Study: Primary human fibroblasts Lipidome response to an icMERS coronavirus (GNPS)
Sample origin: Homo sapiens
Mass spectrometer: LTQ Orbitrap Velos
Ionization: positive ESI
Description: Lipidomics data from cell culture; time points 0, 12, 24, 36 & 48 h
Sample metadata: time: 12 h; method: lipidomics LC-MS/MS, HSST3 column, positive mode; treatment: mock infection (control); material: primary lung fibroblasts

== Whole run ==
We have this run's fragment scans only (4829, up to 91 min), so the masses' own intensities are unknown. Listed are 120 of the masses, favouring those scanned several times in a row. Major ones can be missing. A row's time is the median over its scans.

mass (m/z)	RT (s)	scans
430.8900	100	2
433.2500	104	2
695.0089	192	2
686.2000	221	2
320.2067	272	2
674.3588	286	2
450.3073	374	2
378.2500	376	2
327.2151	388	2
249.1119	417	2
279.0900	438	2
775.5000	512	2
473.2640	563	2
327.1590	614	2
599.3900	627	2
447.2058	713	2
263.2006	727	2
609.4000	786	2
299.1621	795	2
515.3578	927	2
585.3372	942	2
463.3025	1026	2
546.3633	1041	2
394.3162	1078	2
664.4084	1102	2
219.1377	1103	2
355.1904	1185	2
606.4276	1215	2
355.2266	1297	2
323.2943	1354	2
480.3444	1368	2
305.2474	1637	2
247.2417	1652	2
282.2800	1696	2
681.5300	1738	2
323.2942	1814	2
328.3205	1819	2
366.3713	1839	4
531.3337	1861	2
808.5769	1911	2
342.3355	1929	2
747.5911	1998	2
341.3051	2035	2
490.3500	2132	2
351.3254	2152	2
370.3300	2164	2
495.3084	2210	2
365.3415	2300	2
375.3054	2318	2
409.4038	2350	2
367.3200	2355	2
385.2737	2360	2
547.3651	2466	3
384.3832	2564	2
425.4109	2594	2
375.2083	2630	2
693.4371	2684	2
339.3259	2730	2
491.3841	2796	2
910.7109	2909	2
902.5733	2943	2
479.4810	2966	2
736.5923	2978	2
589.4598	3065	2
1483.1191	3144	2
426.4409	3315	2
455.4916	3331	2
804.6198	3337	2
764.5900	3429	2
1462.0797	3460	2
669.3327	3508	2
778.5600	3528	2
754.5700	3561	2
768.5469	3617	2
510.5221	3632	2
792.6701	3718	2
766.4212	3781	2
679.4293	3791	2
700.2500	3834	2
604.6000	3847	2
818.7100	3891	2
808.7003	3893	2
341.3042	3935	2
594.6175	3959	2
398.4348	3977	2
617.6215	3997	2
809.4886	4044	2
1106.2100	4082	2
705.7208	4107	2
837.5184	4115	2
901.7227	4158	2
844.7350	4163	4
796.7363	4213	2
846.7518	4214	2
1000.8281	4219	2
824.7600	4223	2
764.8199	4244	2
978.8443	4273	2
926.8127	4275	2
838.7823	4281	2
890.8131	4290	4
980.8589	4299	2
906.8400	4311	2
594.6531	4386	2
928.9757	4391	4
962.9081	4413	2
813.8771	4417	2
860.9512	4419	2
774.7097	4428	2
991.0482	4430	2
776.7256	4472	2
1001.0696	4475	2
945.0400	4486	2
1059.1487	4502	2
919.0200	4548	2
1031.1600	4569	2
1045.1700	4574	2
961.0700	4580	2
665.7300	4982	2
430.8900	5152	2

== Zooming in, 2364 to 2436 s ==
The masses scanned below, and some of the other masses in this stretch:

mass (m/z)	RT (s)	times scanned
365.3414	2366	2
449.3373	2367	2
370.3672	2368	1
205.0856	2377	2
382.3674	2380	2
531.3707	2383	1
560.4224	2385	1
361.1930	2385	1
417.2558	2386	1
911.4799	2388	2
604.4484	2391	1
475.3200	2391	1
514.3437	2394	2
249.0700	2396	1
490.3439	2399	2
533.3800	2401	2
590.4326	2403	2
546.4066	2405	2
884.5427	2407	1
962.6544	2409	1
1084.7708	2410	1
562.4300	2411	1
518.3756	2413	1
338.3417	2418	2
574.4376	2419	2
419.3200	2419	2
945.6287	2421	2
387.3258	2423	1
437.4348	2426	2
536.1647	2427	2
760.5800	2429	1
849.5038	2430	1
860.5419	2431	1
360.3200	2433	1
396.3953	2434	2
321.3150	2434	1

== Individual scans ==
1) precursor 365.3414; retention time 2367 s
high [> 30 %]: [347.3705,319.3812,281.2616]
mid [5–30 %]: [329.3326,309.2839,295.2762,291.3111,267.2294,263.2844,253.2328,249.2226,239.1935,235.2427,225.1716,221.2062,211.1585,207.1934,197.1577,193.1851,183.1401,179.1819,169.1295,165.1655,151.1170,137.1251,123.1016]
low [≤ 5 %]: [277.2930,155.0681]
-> Composition C24H45O2+; not identified further. This scan alone may not settle the call. Some main peaks are unassigned, so the spectrum may be mixed.

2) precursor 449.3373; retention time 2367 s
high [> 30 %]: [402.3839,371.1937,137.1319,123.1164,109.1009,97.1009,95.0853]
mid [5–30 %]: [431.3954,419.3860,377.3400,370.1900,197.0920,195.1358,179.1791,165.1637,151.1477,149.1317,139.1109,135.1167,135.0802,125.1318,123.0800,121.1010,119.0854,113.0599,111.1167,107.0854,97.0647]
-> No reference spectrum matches. Formula: undetermined. By mass alone: 165.1637 C12H21+, 151.1477 C11H19+, 137.1319 C10H17+, 135.1167 C10H15+, 125.1318 C9H17+, 123.1164 C9H15+, 121.1010 C9H13+, 119.0854 C9H11+, 111.1167 C8H15+, 109.1009 C8H13+, 107.0854 C8H11+, 97.1009 C7H13+, 95.0853 C7H11+.

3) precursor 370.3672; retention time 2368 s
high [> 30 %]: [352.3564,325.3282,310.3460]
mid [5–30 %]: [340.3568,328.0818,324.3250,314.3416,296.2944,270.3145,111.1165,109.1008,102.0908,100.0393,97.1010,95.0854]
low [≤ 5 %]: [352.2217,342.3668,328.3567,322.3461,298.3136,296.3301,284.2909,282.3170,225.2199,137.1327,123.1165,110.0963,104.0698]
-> Composition C23H48NO2+; not identified further. This scan alone may not settle the call.
Fragment ions:
m/z 95.0854 C7H11+
m/z 97.1010 C7H13+
m/z 102.0908 C5H12NO+
m/z 109.1008 C8H13+
m/z 110.0963 C7H12N+
m/z 111.1165 C8H15+
m/z 270.3145 C18H40N+
m/z 296.2944 C19H38NO+ (loss of C4H10O)
m/z 296.3301 C20H42N+ (loss of C3H6O2)
m/z 310.3460 C21H44N+ (loss of C2H4O2)
m/z 314.3416 C20H44NO+ (loss of C3H4O)
m/z 324.3250 C21H42NO+ (loss of C2H6O)
m/z 340.3568 C22H46NO+ (loss of CH2O)
m/z 352.3564 C23H46NO+ (loss of H2O)

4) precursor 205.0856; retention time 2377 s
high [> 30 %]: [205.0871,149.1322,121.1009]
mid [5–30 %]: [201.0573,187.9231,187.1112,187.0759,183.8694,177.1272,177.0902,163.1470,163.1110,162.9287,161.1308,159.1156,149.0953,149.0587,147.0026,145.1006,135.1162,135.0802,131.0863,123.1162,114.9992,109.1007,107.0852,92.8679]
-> Composition C12H13O3+; not identified further.

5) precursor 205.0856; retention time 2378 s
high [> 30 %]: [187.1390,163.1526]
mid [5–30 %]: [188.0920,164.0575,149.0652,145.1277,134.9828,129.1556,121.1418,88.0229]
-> Composition C12H13O3+; not identified further. This scan alone may not settle the call. Some main peaks are unassigned, so the spectrum may be mixed.

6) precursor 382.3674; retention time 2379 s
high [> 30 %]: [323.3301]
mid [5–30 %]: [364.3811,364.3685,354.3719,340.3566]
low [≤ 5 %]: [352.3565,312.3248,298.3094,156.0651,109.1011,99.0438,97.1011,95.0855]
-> Ion C24H48NO2+, likely [M+H]+ of C24H47NO2; structure open.
Fragment ions:
m/z 323.3301 C22H43O+ (loss of C2H5NO)
m/z 340.3566 C22H46NO+ (loss of C2H2O)
m/z 354.3719 C23H48NO+ (loss of CO)

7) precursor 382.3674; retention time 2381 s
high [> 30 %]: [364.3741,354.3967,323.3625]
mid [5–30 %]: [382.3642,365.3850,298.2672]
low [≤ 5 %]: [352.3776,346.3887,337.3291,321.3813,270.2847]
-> Composition C24H48NO2+; not identified further. This scan alone may not settle the call. Some main peaks are unassigned, so the spectrum may be mixed.

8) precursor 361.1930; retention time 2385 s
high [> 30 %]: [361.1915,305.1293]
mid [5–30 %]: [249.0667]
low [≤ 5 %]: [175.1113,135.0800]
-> Ion C21H30O3P+, likely [M+H]+ of C21H29O3P; structure open. Class: Benzene and substituted derivatives.
Fragment ions:
m/z 249.0667 C13H14O3P+
m/z 305.1293 C17H22O3P+ (loss of C4H8)
m/z 361.1915 C21H30O3P+ (precursor)
Possible structures for C21H29O3P [M+H]+ (probability):
0.20 CC(C)(C)c1ccc(OP(C)(=O)Oc2ccc(C(C)(C)C)cc2)cc1
0.04 CC(C)(C)c1ccccc1OP(C)(=O)Oc1ccccc1C(C)(C)C (in silico)
0.76 none of these

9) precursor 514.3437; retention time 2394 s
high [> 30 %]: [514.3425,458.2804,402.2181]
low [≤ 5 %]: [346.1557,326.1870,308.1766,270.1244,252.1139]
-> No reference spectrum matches. Tentative formulas, best first: C31H49NO3P+ 0.11. Neutral losses: C4H8 to 458.2804.

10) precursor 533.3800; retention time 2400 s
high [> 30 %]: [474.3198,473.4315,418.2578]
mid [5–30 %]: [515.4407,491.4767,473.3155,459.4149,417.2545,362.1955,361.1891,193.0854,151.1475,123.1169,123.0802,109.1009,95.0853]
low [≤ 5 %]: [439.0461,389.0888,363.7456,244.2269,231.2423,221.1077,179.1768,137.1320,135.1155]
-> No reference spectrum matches. Formula: undetermined. By mass alone: 151.1475 C11H19+, 123.1169 C9H15+, 109.1009 C8H13+, 95.0853 C7H11+.

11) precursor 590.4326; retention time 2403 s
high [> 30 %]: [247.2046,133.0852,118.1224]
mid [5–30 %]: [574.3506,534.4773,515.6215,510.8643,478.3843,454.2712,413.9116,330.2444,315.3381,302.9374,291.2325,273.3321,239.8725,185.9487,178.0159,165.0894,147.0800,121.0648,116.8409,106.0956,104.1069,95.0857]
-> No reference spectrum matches. Formula: undetermined. By mass alone: 118.1224 C6H16NO+, 104.1069 C5H14NO+, 95.0857 C7H11+.

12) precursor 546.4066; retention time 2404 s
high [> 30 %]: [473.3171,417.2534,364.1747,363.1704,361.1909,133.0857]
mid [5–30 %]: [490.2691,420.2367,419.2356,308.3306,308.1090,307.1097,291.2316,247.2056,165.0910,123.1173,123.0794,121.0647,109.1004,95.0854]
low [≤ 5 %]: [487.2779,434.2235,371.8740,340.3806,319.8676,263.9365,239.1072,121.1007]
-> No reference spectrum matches. Formula: undetermined. By mass alone: 123.1173 C9H15+, 95.0854 C7H11+.

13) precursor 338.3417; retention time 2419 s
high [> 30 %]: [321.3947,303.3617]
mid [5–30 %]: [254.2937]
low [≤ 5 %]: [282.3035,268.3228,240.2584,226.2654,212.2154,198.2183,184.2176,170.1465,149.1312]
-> Composition C22H44NO+; not identified further. This scan alone may not settle the call. Some main peaks are unassigned, so the spectrum may be mixed.

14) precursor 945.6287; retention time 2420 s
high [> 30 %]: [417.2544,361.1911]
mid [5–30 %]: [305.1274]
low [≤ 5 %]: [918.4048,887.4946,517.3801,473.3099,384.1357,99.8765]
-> Tentative composition C58H91O6P2+. Class: Benzene and substituted derivatives.
Possible structures for C29H45O3P [2M+H]+ (probability):
0.29 bis(2,4-ditert-butylphenyl) methyl phosphite, COP(Oc1ccc(C(C)(C)C)cc1C(C)(C)C)Oc1ccc(C(C)(C)C)cc1C(C)(C)C
0.11 CC(C)(C)c1ccc(OP(C)(=O)Oc2ccc(C(C)(C)C)cc2C(C)(C)C)c(C(C)(C)C)c1
0.60 none of these

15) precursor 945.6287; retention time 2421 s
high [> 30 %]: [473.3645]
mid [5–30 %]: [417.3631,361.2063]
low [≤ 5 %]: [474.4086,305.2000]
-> Tentative composition C58H91O6P2+. Another ion of the same compound would help confirm this.

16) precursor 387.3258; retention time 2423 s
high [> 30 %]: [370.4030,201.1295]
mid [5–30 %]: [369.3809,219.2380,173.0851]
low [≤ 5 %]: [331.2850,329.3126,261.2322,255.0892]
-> Tentative composition C24H44NaO2+. Another ion of the same compound would help confirm this.

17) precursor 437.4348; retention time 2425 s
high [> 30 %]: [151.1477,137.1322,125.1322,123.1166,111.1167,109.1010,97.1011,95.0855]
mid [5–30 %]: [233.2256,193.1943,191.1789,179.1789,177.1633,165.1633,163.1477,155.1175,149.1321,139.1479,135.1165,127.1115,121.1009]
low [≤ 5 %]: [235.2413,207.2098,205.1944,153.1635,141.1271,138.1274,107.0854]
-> Ion C29H57O2+, likely [M+H]+ of C29H56O2; structure open.
Fragment ions:
m/z 95.0855 C7H11+
m/z 97.1011 C7H13+
m/z 109.1010 C8H13+
m/z 111.1167 C8H15+
m/z 121.1009 C9H13+
m/z 123.1166 C9H15+
m/z 125.1322 C9H17+
m/z 127.1115 C8H15O+
m/z 135.1165 C10H15+
m/z 137.1322 C10H17+
m/z 139.1479 C10H19+
m/z 149.1321 C11H17+
m/z 151.1477 C11H19+
m/z 153.1635 C11H21+
m/z 163.1477 C12H19+
m/z 165.1633 C12H21+
m/z 177.1633 C13H21+
m/z 179.1789 C13H23+
m/z 191.1789 C14H23+
m/z 193.1943 C14H25+
m/z 205.1944 C15H25+
m/z 207.2098 C15H27+
m/z 233.2256 C17H29+

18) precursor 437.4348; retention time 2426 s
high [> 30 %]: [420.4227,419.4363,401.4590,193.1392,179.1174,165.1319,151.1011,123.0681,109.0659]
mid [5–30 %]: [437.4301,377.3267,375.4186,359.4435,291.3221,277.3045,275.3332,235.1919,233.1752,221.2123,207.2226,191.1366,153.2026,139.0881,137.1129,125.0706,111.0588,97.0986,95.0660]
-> Tentative composition C29H57O2+. This scan alone may not settle the call. Some main peaks are unassigned, so the spectrum may be mixed.

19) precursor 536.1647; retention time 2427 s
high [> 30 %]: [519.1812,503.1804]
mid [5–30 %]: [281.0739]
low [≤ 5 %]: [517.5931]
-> Likely siloxane background ion. This scan alone may not settle the call.

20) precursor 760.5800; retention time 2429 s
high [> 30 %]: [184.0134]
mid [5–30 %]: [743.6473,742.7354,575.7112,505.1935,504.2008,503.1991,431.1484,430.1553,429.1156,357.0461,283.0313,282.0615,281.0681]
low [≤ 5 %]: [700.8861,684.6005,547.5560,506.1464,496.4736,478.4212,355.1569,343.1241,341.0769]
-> Tentative composition C42H83NO8P+.

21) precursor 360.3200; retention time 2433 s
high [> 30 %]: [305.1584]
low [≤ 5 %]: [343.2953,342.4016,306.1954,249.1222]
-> Composition C22H43NNaO+; not identified further. Another ion of the same compound would help confirm this. Some main peaks are unassigned, so the spectrum may be mixed.

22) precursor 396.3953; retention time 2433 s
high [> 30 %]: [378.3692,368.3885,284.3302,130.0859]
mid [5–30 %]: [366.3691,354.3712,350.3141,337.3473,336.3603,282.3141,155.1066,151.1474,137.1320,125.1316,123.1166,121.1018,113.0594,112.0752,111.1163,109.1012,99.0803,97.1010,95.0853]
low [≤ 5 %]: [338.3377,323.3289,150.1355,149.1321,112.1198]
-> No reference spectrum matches. Formula: undetermined. By mass alone: 151.1474 C11H19+, 137.1320 C10H17+, 125.1316 C9H17+, 123.1166 C9H15+, 121.1018 C9H13+, 111.1163 C8H15+, 109.1012 C8H13+, 97.1010 C7H13+, 95.0853 C7H11+.

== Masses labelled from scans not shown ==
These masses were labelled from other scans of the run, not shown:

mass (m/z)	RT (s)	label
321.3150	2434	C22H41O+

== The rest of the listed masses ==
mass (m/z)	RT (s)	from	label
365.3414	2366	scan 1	probably C24H45O2+ (the spectrum may be mixed)
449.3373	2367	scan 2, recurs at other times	unassigned (perhaps background, or a peak's tail)
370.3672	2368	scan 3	probably C23H48NO2+
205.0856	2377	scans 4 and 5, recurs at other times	probably C12H13O3+ (perhaps background, or a peak's tail)
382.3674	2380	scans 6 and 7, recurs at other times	probably C24H47NO2 [M+H]+ (perhaps background, or a peak's tail)
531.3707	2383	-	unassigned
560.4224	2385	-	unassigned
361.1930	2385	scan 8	probably C21H29O3P [M+H]+
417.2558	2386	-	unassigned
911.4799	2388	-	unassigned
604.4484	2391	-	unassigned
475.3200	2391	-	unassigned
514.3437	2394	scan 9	unassigned
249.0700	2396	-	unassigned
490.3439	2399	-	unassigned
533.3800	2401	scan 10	unassigned
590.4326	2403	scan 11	unassigned
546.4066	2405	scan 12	unassigned
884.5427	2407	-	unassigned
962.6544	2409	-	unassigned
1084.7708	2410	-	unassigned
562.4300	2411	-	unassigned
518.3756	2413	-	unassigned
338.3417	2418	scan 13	probably C22H44NO+ (the spectrum may be mixed)
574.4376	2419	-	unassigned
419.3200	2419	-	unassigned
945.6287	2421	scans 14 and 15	tentatively C58H91O6P2+
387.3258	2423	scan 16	tentatively C24H44NaO2+
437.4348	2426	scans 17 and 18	probably C29H56O2 [M+H]+
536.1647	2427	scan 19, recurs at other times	probably a siloxane background ion (perhaps background, or a peak's tail)
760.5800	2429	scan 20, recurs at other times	tentatively C42H83NO8P+ (perhaps background, or a peak's tail)
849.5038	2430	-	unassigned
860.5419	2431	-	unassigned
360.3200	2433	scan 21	probably C22H43NNaO+ (the spectrum may be mixed)
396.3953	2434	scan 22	unassigned